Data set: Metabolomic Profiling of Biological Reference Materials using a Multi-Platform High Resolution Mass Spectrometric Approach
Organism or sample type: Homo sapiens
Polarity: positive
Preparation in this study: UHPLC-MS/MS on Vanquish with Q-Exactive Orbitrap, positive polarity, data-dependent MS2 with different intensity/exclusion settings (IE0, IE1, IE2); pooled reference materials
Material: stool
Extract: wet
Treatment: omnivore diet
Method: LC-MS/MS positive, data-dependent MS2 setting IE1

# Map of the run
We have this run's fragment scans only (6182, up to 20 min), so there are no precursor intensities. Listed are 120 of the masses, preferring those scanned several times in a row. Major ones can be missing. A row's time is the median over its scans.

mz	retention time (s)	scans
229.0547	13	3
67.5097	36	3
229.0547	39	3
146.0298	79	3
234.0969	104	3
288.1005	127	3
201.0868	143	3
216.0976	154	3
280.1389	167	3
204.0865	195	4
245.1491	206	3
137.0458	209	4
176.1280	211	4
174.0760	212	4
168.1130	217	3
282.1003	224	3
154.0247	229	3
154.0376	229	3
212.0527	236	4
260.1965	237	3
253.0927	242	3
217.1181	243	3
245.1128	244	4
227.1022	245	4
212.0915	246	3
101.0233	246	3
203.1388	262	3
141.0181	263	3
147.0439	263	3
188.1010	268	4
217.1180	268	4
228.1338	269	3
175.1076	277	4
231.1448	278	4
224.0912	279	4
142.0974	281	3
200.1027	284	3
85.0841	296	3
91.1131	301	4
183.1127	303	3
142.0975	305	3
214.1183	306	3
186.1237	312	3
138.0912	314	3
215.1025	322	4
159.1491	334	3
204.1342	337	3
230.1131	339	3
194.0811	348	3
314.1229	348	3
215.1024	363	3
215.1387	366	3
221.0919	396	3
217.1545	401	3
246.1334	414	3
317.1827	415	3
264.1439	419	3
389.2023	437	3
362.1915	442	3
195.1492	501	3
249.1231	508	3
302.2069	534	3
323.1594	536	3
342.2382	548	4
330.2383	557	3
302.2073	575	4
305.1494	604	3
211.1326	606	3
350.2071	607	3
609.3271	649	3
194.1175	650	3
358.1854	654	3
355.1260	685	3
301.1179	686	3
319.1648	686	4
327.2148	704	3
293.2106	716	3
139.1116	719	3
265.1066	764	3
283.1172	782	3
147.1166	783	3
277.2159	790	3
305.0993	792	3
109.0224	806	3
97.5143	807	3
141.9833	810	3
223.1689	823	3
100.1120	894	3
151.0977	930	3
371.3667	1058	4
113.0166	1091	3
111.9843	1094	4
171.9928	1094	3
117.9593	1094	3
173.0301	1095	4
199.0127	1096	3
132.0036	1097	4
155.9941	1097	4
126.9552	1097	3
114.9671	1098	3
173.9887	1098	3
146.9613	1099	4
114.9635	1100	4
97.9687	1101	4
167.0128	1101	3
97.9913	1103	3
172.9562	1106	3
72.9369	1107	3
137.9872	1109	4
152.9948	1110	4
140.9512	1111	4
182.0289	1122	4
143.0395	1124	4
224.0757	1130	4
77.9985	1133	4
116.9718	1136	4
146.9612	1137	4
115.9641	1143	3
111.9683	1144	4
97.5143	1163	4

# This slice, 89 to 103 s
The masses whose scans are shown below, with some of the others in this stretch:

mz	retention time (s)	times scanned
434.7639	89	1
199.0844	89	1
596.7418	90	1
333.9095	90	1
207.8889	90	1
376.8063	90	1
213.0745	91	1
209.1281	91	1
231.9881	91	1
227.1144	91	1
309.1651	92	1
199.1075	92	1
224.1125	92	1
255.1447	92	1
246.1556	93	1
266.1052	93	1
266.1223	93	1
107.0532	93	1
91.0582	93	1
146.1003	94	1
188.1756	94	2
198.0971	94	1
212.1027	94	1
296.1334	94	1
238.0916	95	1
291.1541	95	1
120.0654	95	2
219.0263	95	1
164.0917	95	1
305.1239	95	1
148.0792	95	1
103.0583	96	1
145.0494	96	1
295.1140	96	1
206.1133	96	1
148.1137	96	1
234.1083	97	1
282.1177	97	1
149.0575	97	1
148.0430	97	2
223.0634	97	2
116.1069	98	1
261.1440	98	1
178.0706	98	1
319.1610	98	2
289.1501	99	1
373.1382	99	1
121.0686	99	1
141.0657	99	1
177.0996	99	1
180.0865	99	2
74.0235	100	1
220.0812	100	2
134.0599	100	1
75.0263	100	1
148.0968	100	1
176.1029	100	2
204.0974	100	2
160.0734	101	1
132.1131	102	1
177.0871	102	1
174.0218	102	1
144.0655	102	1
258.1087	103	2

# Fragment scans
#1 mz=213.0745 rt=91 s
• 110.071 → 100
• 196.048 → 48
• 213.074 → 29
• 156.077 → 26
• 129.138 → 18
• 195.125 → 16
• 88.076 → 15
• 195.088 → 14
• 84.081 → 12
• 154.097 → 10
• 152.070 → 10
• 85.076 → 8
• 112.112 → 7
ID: Tentatively Arginine, NC(N)=NCCCC(N)C(=O)O (C6H14N4O2, [M+K]+). This ion alone may not settle the call. Confidence 0.55.
Peaks: 213.074 C6H14KN4O2+ precursor; 196.048 C6H11KN3O2+ (NH3 lost); 156.077 C6H10N3O2+; 110.071 C5H8N3+; 88.076 C4H10NO+; 85.076 C4H9N2+; 84.081 C5H10N+

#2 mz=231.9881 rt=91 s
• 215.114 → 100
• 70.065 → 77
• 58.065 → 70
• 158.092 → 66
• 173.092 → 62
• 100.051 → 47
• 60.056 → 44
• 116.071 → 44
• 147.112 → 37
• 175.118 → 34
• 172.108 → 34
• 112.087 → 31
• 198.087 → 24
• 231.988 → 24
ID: Unassigned.

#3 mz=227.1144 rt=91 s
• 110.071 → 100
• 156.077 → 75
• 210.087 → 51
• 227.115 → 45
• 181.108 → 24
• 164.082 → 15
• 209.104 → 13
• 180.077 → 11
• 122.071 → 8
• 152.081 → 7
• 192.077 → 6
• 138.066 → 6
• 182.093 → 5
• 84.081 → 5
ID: Neutral formula C9H14N4O3 ([M+H]+); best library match Carnosine, SMILES NCCC(=O)NC(Cc1c[nH]cn1)C(=O)O. A positional isomer or stereoisomer could give the same spectrum.
Peaks: 227.115 C9H15N4O3+ precursor; 210.087 C9H12N3O3+ (NH3 lost); 209.104 C9H13N4O2+ (H2O lost); 192.077 C9H10N3O2+ (H2O + NH3 lost); 181.108 C8H13N4O+ (CH2O2 lost); 180.077 C8H10N3O2+ (CH5NO lost); 164.082 C8H10N3O+ (CH5NO2 lost); 156.077 C6H10N3O2+ (piece *NC(Cc1c[nH]cn1)C(=O)O); 152.081 C7H10N3O+ (C2H5NO2 lost); 138.066 C6H8N3O+ (C3H7NO2 lost); 122.071 C6H8N3+; 110.071 C5H8N3+ histidine immonium

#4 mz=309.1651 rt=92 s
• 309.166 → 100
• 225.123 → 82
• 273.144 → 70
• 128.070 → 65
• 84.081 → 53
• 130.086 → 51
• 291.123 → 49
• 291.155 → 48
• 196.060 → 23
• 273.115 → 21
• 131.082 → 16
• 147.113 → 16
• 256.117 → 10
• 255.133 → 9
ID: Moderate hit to fructosyl-lysine, NC(CCCCNCC(=O)C(O)C(O)C(O)CO)C(=O)O; C12H24N2O7 as [M+H]+. The formula is firmer than the structure.
Peaks: 309.166 C12H25N2O7+ precursor; 291.155 C12H23N2O6+ (H2O lost); 273.144 C12H21N2O5+ (2 H2O lost); 256.117 C12H18NO5+ (2 H2O + NH3 lost); 255.133 C12H19N2O4+ (3 H2O lost); 225.123 C11H17N2O3+; 147.113 C6H15N2O2+; 130.086 C6H12NO2+; 128.070 C6H10NO2+; 84.081 C5H10N+

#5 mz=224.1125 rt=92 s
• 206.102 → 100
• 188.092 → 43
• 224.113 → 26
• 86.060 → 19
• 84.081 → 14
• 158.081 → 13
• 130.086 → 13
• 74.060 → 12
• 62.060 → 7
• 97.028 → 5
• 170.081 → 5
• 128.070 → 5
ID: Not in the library, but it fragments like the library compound (CC(CO)NC(C=O)C(O)C(O)C(O)CO) offset by -14.0157 = -CH2. (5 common, 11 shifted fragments) That gives C8H17NO6 ([M+H]+). Suggests one CH2 fewer (demethylated form or lower homolog). The formula is firmer than the structure.
Peaks: 224.113 C8H18NO6+ precursor; 206.102 C8H16NO5+ (H2O lost); 188.092 C8H14NO4+ (2 H2O lost); 170.081 C8H12NO3+ (3 H2O lost); 158.081 C7H12NO3+; 130.086 C6H12NO2+ (C2H6O4 lost); 128.070 C6H10NO2+; 97.028 C5H5O2+; 86.060 C4H8NO+; 84.081 C5H10N+; 74.060 C3H8NO+; 62.060 C2H8NO+

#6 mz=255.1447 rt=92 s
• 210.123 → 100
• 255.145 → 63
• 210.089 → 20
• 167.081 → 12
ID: Ion formula probably C11H19N4O3+. This ion alone may not settle the call. Confidence 0.79.
Peaks: 255.145 C11H19N4O3+ precursor; 210.123 C10H16N3O2+ (CH3NO lost); 167.081 C8H11N2O2+ (C3H8N2O lost)

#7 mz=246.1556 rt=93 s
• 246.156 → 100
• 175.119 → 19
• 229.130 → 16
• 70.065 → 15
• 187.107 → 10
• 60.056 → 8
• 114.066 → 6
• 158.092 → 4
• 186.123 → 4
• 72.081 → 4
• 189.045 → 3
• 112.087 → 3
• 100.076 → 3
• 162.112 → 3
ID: Level 3: related to the [M+H]+ ion of 2-(2-amino-5-carbamimidamidopentanamido)-3-methylpentanoic acid, CCC(C)C(NC(=O)C(N)CCCN=C(N)N)C(=O)O, with -C3H6 (-42.0470 Da). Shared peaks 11, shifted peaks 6. That gives C9H19N5O3 ([M+H]+). Treat the relationship as a lead only.
Peaks: 246.156 C9H20N5O3+ precursor; 229.130 C9H17N4O3+ (NH3 lost); 187.107 C8H15N2O3+ (CH5N3 lost); 186.123 C8H16N3O2+ (CH4N2O lost); 175.119 C6H15N4O2+ (C3H5NO lost); 158.092 C6H12N3O2+ (C3H8N2O lost); 114.066 C4H8N3O+; 112.087 C5H10N3+; 72.081 C4H10N+; 70.065 C4H8N+

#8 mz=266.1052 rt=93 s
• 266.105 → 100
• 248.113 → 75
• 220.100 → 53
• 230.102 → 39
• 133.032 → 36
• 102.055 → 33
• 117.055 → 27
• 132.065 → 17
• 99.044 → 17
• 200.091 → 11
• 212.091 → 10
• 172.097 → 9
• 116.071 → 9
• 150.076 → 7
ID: Losses from the precursor: CH2O2 to 220.100. By mass alone: 172.097 C8H14NO3+, 150.076 C5H12NO4+, 132.065 C5H10NO3+, 117.055 C5H9O3+, 116.071 C5H10NO2+, 102.055 C4H8NO2+, 99.044 C5H7O2+.

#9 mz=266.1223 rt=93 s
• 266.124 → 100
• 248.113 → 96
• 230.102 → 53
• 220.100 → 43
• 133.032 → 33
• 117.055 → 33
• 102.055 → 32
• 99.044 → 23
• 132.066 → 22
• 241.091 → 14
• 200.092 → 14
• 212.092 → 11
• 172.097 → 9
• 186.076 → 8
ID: C10H20NO7+; most likely C10H19NO7 as [M+H]+. No structure assigned. Confidence 0.84.
Peaks: 266.124 C10H20NO7+ precursor; 248.113 C10H18NO6+ (H2O lost); 230.102 C10H16NO5+ (2 H2O lost); 212.092 C10H14NO4+ (3 H2O lost); 200.092 C9H14NO4+; 186.076 C8H12NO4+; 172.097 C8H14NO3+ (C2H6O4 lost); 132.066 C5H10NO3+; 117.055 C5H9O3+; 102.055 C4H8NO2+; 99.044 C5H7O2+

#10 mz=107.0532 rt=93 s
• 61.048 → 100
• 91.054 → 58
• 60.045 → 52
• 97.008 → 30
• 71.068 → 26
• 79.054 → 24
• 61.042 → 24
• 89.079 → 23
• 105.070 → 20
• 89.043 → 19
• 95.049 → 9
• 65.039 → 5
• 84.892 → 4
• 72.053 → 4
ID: The ion is C3H8NO3+. What was isolated is the M+1 isotope of that ion.

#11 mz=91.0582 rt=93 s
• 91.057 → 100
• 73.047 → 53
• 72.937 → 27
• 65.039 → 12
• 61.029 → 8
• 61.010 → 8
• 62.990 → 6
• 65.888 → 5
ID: Reads as siloxane background ion. Confidence 0.95.

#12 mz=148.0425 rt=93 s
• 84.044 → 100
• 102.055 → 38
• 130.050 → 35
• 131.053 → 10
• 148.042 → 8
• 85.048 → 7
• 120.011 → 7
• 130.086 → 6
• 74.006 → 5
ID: Ion formula probably C5H10NO2S+. Confidence 0.83.
Peaks: 148.042 C5H10NO2S+ precursor; 120.011 C3H6NO2S+ (C2H4 lost); 102.055 C4H8NO2+ (CH2S lost); 84.044 C4H6NO+ (CH4OS lost); 74.006 C2H4NS+ (C3H6O2 lost)

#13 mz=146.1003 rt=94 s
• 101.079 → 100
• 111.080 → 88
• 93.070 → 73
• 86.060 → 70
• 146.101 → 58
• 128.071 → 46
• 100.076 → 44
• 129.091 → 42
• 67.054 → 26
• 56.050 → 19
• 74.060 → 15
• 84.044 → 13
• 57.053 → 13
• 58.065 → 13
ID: The ion is C6H13N2O2+. What was isolated is the M+1 isotope of that ion.

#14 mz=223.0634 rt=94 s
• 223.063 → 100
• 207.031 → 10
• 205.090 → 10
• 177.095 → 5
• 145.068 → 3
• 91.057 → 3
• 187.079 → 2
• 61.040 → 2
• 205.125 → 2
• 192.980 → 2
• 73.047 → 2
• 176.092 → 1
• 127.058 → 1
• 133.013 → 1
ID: Reads as siloxane background ion. Confidence 0.95.

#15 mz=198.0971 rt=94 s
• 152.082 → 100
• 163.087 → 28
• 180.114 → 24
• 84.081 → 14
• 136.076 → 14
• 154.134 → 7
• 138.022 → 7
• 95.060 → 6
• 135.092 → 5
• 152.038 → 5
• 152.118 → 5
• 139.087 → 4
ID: By mass alone: 152.082 C7H10N3O+, 95.060 C5H7N2+.

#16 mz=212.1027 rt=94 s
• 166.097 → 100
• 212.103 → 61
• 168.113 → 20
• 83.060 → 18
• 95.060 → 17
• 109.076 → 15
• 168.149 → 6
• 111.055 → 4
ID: Tentatively 3-(1H-imidazol-5-yl)-2-(2-oxopropylamino)propanoic acid, CC(=O)CNC(Cc1cnc[nH]1)C(=O)O (C9H13N3O3, [M+H]+). Confidence 0.53.
Candidates for C9H13N3O3 [M+H]+, with the chance of each: 3-(1H-imidazol-5-yl)-2-(2-oxopropylamino)propanoic acid, CC(=O)CNC(Cc1cnc[nH]1)C(=O)O, p=0.53; none of these, p=0.47
Peaks: 212.103 C9H14N3O3+ precursor; 168.113 C8H14N3O+ (CO2 lost); 166.097 C8H12N3O+ (CH2O2 lost); 111.055 C5H7N2O+; 109.076 C6H9N2+; 95.060 C5H7N2+; 83.060 C4H7N2+

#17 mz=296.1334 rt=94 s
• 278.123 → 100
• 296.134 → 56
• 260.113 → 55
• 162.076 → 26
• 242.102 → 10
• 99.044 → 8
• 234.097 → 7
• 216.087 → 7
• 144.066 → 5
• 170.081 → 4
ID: The ion is C11H22NO8+. Confidence 0.99.
Peaks: 296.134 C11H22NO8+ precursor; 278.123 C11H20NO7+ (H2O lost); 260.113 C11H18NO6+ (2 H2O lost); 242.102 C11H16NO5+ (3 H2O lost); 234.097 C9H16NO6+ (C2H6O2 lost); 216.087 C9H14NO5+; 170.081 C8H12NO3+; 162.076 C6H12NO4+; 144.066 C6H10NO3+; 99.044 C5H7O2+

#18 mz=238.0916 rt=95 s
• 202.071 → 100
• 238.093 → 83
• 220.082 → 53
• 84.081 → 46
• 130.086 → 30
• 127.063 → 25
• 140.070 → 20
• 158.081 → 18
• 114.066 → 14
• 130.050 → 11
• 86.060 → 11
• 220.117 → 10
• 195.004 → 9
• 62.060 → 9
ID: C8H16NO7+; most likely C8H15NO7 as [M+H]+. No structure assigned. Confidence 0.95.
Peaks: 238.093 C8H16NO7+ precursor; 220.082 C8H14NO6+ (H2O lost); 202.071 C8H12NO5+ (2 H2O lost); 158.081 C7H12NO3+ (CH4O4 lost); 140.070 C7H10NO2+; 130.086 C6H12NO2+; 130.050 C5H8NO3+; 86.060 C4H8NO+; 84.081 C5H10N+; 62.060 C2H8NO+

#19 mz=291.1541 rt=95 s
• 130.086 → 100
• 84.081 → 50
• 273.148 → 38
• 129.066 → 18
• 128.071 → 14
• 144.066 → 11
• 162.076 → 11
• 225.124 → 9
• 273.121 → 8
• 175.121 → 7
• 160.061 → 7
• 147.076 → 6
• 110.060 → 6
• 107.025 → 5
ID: Elutes with scan 4, and together they fit one molecule, C12H24N2O7, as [M+H]+ there and [M+H-H2O]+ here. Going by this scan only: By mass alone: 162.076 C6H12NO4+, 147.076 C5H11N2O3+, 144.066 C6H10NO3+, 130.086 C6H12NO2+, 129.066 C5H9N2O2+, 128.071 C6H10NO2+, 110.060 C6H8NO+, 84.081 C5H10N+.

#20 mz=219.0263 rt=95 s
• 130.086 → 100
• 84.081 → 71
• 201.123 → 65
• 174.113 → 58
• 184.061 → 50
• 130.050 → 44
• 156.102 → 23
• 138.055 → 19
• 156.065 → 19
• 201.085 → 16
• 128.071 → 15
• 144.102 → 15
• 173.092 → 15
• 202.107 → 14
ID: By mass alone: 130.050 C5H8NO3+.

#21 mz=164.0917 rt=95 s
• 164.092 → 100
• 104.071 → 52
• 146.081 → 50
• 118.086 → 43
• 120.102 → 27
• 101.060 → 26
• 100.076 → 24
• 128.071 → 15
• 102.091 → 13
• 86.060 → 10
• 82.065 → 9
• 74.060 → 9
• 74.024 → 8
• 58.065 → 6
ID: C6H14NO4+; most likely C6H13NO4 as [M+H]+. No structure assigned. Confidence 0.89.
Peaks: 164.092 C6H14NO4+ precursor; 146.081 C6H12NO3+ (H2O lost); 128.071 C6H10NO2+ (2 H2O lost); 120.102 C5H14NO2+ (CO2 lost); 118.086 C5H12NO2+ (CH2O2 lost); 104.071 C4H10NO2+ (C2H4O2 lost); 102.091 C5H12NO+ (CH2O3 lost); 101.060 C5H9O2+ (CH5NO2 lost); 100.076 C5H10NO+ (CH2O2 + H2O lost); 86.060 C4H8NO+ (C2H6O3 lost); 82.065 C5H8N+; 74.060 C3H8NO+ (C3H6O3 lost); 74.024 C2H4NO2+ (C4H10O2 lost); 58.065 C3H8N+

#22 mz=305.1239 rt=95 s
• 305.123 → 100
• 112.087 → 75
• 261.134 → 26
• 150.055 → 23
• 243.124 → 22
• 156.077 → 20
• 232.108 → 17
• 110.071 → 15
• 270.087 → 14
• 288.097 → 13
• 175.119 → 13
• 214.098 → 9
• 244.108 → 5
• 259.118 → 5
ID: C14H17N4O4+; most likely C14H16N4O4 as [M+H]+. No structure assigned. Confidence 0.77.
Candidates for C14H16N4O4 [M+H]+, with the chance of each: Histamine-betaxanthin, O=C(O)C1=CC(=CC=NCCc2cnc[nH]2)CC(C(=O)O)N1, p=0.28; Cc1ncc(CO)c(C2NC(C(=O)O)Cc3[nH]cnc32)c1O, p=0.07; Cc1ncc(CO)c(C=NC(Cc2cnc[nH]2)C(=O)O)c1O, p=0.06; none of these, p=0.59
Peaks: 305.123 C14H17N4O4+ precursor; 288.097 C14H14N3O4+ (NH3 lost); 270.087 C14H12N3O3+ (H2O + NH3 lost); 261.134 C13H17N4O2+ (CO2 lost); 259.118 C13H15N4O2+ (CH2O2 lost); 244.108 C13H14N3O2+ (CH3NO2 lost); 243.124 C13H15N4O+ (CH2O3 lost); 232.108 C12H14N3O2+ (C2H3NO2 lost); 214.098 C12H12N3O+ (C2H5NO3 lost); 156.077 C6H10N3O2+; 150.055 C8H8NO2+; 112.087 C5H10N3+; 110.071 C5H8N3+

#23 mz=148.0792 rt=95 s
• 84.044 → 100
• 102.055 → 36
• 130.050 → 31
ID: Tentatively Glutamine, NC(=O)CCC(N)C(=O)O (C5H10N2O3, [M+H]+). What was isolated is the M+1 isotope of that ion. Confidence 0.65.

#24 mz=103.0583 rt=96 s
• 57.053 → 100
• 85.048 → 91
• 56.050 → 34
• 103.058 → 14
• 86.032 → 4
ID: Ion formula probably C4H8NO2+. What was isolated is the M+1 isotope of that ion.

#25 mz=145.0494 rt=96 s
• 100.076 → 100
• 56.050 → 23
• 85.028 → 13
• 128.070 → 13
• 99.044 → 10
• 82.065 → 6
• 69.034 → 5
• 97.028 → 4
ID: Ion formula probably C6H9O4+. Some main peaks are unassigned, so the spectrum may be mixed.

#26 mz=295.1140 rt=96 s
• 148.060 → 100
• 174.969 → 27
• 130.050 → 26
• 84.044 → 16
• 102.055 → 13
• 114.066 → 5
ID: The ion is C10H19N2O8+. Confidence 1.00. Likely class: Carboxylic acids and derivatives.
Peaks: 148.060 C5H10NO4+; 130.050 C5H8NO3+; 102.055 C4H8NO2+; 84.044 C4H6NO+

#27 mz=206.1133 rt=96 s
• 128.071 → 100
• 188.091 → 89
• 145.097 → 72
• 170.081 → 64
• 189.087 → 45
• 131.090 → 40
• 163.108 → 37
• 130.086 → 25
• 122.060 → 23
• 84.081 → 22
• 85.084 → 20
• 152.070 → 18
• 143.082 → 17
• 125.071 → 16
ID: C7H16N3O4+; most likely C7H15N3O4 as [M+H]+. No structure assigned. Confidence 0.85. Likely class: Carboxylic acids and derivatives.
Peaks: 189.087 C7H13N2O4+ (NH3 lost); 163.108 C6H15N2O3+ (HNCO lost); 145.097 C6H13N2O2+ (CH3NO2 lost); 143.082 C6H11N2O2+ (CH5NO2 lost); 130.086 C6H12NO2+ (CH4N2O2 lost); 128.071 C6H10NO2+ (CH6N2O2 lost); 125.071 C6H9N2O+; 84.081 C5H10N+

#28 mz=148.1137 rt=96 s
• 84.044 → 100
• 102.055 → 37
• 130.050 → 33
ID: Unassigned.

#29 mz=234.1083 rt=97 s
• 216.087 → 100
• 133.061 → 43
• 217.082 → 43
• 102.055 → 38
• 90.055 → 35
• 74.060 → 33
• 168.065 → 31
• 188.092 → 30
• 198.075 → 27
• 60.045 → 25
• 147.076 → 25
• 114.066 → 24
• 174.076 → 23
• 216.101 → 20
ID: C8H16N3O5+; most likely C8H15N3O5 as [M+H]+. No structure assigned. Confidence 0.97. Likely class: Carboxylic acids and derivatives.
Candidates for C8H15N3O5 [M+H]+, with the chance of each: Ser-Gln, NC(=O)CCC(NC(=O)C(N)CO)C(=O)O, p=0.13; none of these, p=0.87
Peaks: 217.082 C8H13N2O5+ (NH3 lost); 174.076 C7H12NO4+ (CH4N2O lost); 147.076 C5H11N2O3+ (C3H5NO2 lost); 133.061 C4H9N2O3+; 114.066 C4H8N3O+; 102.055 C4H8NO2+; 90.055 C3H8NO2+; 74.060 C3H8NO+; 60.045 C2H6NO+

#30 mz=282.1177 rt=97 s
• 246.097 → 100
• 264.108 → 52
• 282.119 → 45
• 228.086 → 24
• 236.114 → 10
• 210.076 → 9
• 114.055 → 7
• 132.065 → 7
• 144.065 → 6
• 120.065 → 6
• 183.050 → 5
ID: C10H20NO8+; most likely C10H19NO8 as [M+H]+. No structure assigned. Confidence 0.95.
Peaks: 282.119 C10H20NO8+ precursor; 264.108 C10H18NO7+ (H2O lost); 246.097 C10H16NO6+ (2 H2O lost); 228.086 C10H14NO5+ (3 H2O lost); 210.076 C10H12NO4+; 183.050 C5H11O7+ (C5H9NO lost); 144.065 C6H10NO3+; 132.065 C5H10NO3+; 120.065 C4H10NO3+; 114.055 C5H8NO2+

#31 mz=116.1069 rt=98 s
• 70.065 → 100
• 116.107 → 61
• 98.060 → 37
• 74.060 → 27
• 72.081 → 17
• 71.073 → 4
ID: The ion is C6H14NO+. Confidence 1.00.
Peaks: 116.107 C6H14NO+ precursor; 74.060 C3H8NO+ (C3H6 lost); 72.081 C4H10N+ (C2H4O lost); 70.065 C4H8N+ (C2H6O lost)

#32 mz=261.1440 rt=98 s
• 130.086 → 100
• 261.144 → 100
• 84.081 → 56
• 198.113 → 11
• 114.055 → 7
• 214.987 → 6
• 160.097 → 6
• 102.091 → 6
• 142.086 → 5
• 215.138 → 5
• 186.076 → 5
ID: C11H21N2O5+; most likely C11H20N2O5 as [M+H]+. No structure assigned. Confidence 0.78.
Candidates for C11H20N2O5 [M+H]+, with the chance of each: NC(CCCCN1CC(O)CC1C(=O)O)C(=O)O (in silico), p=0.11; none of these, p=0.89
Peaks: 261.144 C11H21N2O5+ precursor; 215.138 C10H19N2O3+ (CH2O2 lost); 198.113 C10H16NO3+ (CH5NO2 lost); 186.076 C8H12NO4+ (C3H9NO lost); 160.097 C7H14NO3+; 142.086 C7H12NO2+; 130.086 C6H12NO2+; 114.055 C5H8NO2+; 102.091 C5H12NO+; 84.081 C5H10N+

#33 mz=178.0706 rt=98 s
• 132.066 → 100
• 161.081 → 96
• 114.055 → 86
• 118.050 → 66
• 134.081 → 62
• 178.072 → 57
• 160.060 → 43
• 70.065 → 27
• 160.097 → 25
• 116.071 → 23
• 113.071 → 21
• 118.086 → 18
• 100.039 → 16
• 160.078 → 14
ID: C6H12NO5+; most likely C6H11NO5 as [M+H]+. No structure assigned. Confidence 0.98.
Candidates for C6H11NO5 [M+H]+, with the chance of each: 2-(2-hydroxyethylamino)butanedioic acid, O=C(O)CC(NCCO)C(=O)O, p=0.16; none of these, p=0.84
Peaks: 178.072 C6H12NO5+ precursor; 160.060 C6H10NO4+ (H2O lost); 134.081 C5H12NO3+ (CO2 lost); 132.066 C5H10NO3+ (CH2O2 lost); 118.050 C4H8NO3+ (C2H4O2 lost); 116.071 C5H10NO2+ (CH2O3 lost); 114.055 C5H8NO2+ (CH2O2 + H2O lost); 100.039 C4H6NO2+ (C2H6O3 lost); 70.065 C4H8N+

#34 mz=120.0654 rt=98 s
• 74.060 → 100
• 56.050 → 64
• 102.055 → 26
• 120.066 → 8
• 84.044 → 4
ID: The ion is C4H10NO3+. Confidence 1.00. Likely class: Carboxylic acids and derivatives.
Peaks: 120.066 C4H10NO3+ precursor; 102.055 C4H8NO2+ (H2O lost); 84.044 C4H6NO+ (2 H2O lost); 74.060 C3H8NO+ (CH2O2 lost); 56.050 C3H6N+ (CH2O2 + H2O lost)

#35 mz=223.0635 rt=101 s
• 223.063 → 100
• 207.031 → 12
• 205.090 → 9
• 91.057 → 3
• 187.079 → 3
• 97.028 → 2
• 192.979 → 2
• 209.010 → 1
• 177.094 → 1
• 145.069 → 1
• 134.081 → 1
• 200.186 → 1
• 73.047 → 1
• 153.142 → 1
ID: Reads as siloxane background ion. Confidence 0.95.

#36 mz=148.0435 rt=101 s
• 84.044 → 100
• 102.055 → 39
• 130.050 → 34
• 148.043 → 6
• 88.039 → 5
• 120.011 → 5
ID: By mass alone: 102.055 C4H8NO2+, 88.039 C3H6NO2+, 84.044 C4H6NO+.

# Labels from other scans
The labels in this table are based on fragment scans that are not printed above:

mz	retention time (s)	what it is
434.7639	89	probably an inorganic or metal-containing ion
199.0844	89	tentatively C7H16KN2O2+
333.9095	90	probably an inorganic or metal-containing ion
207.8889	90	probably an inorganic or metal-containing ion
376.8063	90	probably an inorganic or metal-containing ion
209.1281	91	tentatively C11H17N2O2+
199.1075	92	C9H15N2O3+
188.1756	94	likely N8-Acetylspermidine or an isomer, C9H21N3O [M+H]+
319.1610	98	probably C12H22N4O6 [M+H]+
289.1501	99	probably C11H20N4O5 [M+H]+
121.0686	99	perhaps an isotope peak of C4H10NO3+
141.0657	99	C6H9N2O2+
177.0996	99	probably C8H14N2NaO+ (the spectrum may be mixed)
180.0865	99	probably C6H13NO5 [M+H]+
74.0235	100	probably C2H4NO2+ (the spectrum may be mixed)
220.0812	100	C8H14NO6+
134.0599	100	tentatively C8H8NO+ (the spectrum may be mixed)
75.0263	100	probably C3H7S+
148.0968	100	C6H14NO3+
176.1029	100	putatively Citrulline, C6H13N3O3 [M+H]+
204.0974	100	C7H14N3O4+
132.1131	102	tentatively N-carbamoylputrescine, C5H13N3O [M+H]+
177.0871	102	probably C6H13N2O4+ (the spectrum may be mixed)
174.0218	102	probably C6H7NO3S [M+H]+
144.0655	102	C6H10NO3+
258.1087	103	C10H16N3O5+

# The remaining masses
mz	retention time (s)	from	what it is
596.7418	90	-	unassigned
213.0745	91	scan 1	tentatively Arginine, C6H14N4O2 [M+K]+
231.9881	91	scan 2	unassigned
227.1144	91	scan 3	putatively Carnosine, C9H14N4O3 [M+H]+
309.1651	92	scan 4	tentatively fructosyl-lysine or an isomer, C12H24N2O7 [M+H]+
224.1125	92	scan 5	probably C8H17NO6 [M+H]+
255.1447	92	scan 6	tentatively C11H19N4O3+
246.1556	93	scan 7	probably C9H19N5O3 [M+H]+
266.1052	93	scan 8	unassigned
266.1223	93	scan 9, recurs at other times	probably C10H19NO7 [M+H]+ (perhaps background, or a peak's tail)
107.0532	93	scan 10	perhaps an isotope peak of C3H8NO3+
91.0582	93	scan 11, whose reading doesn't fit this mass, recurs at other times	unassigned (perhaps background, or a peak's tail)
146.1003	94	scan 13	perhaps an isotope peak of C6H13N2O2+
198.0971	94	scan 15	unassigned
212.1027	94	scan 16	tentatively 3-(1H-imidazol-5-yl)-2-(2-oxopropylamino)propanoic acid, C9H13N3O3 [M+H]+
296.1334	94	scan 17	C11H22NO8+
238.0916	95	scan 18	probably C8H15NO7 [M+H]+
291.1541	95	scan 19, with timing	probably [M+H-H2O]+ of the molecule that gives 309.1651 (tentatively fructosyl-lysine or an isomer)
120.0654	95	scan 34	C4H10NO3+
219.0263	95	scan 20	unassigned
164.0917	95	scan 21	probably C6H13NO4 [M+H]+
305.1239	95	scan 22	probably C14H16N4O4 [M+H]+
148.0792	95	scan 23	perhaps an isotope peak of C5H11N2O3+
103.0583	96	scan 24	perhaps an isotope peak of C4H8NO2+
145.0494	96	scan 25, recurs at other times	tentatively C6H9O4+ (the spectrum may be mixed) (perhaps background, or a peak's tail)
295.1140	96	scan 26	C10H19N2O8+
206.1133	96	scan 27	probably C7H15N3O4 [M+H]+
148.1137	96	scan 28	unassigned
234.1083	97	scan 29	probably C8H15N3O5 [M+H]+
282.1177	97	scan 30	probably C10H19NO8 [M+H]+
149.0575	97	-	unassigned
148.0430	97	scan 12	tentatively C5H10NO2S+
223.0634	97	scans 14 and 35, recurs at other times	probably a siloxane background ion (perhaps background, or a peak's tail)
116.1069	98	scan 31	C6H14NO+
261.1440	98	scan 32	probably C11H20N2O5 [M+H]+
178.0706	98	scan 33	probably C6H11NO5 [M+H]+
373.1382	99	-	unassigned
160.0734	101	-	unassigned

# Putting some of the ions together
- At 92 s, 2 masses probably come from one molecule, tentatively fructosyl-lysine or an isomer (C12H24N2O7): 309.1651 [M+H]+ and 291.1541 [M+H-H2O]+.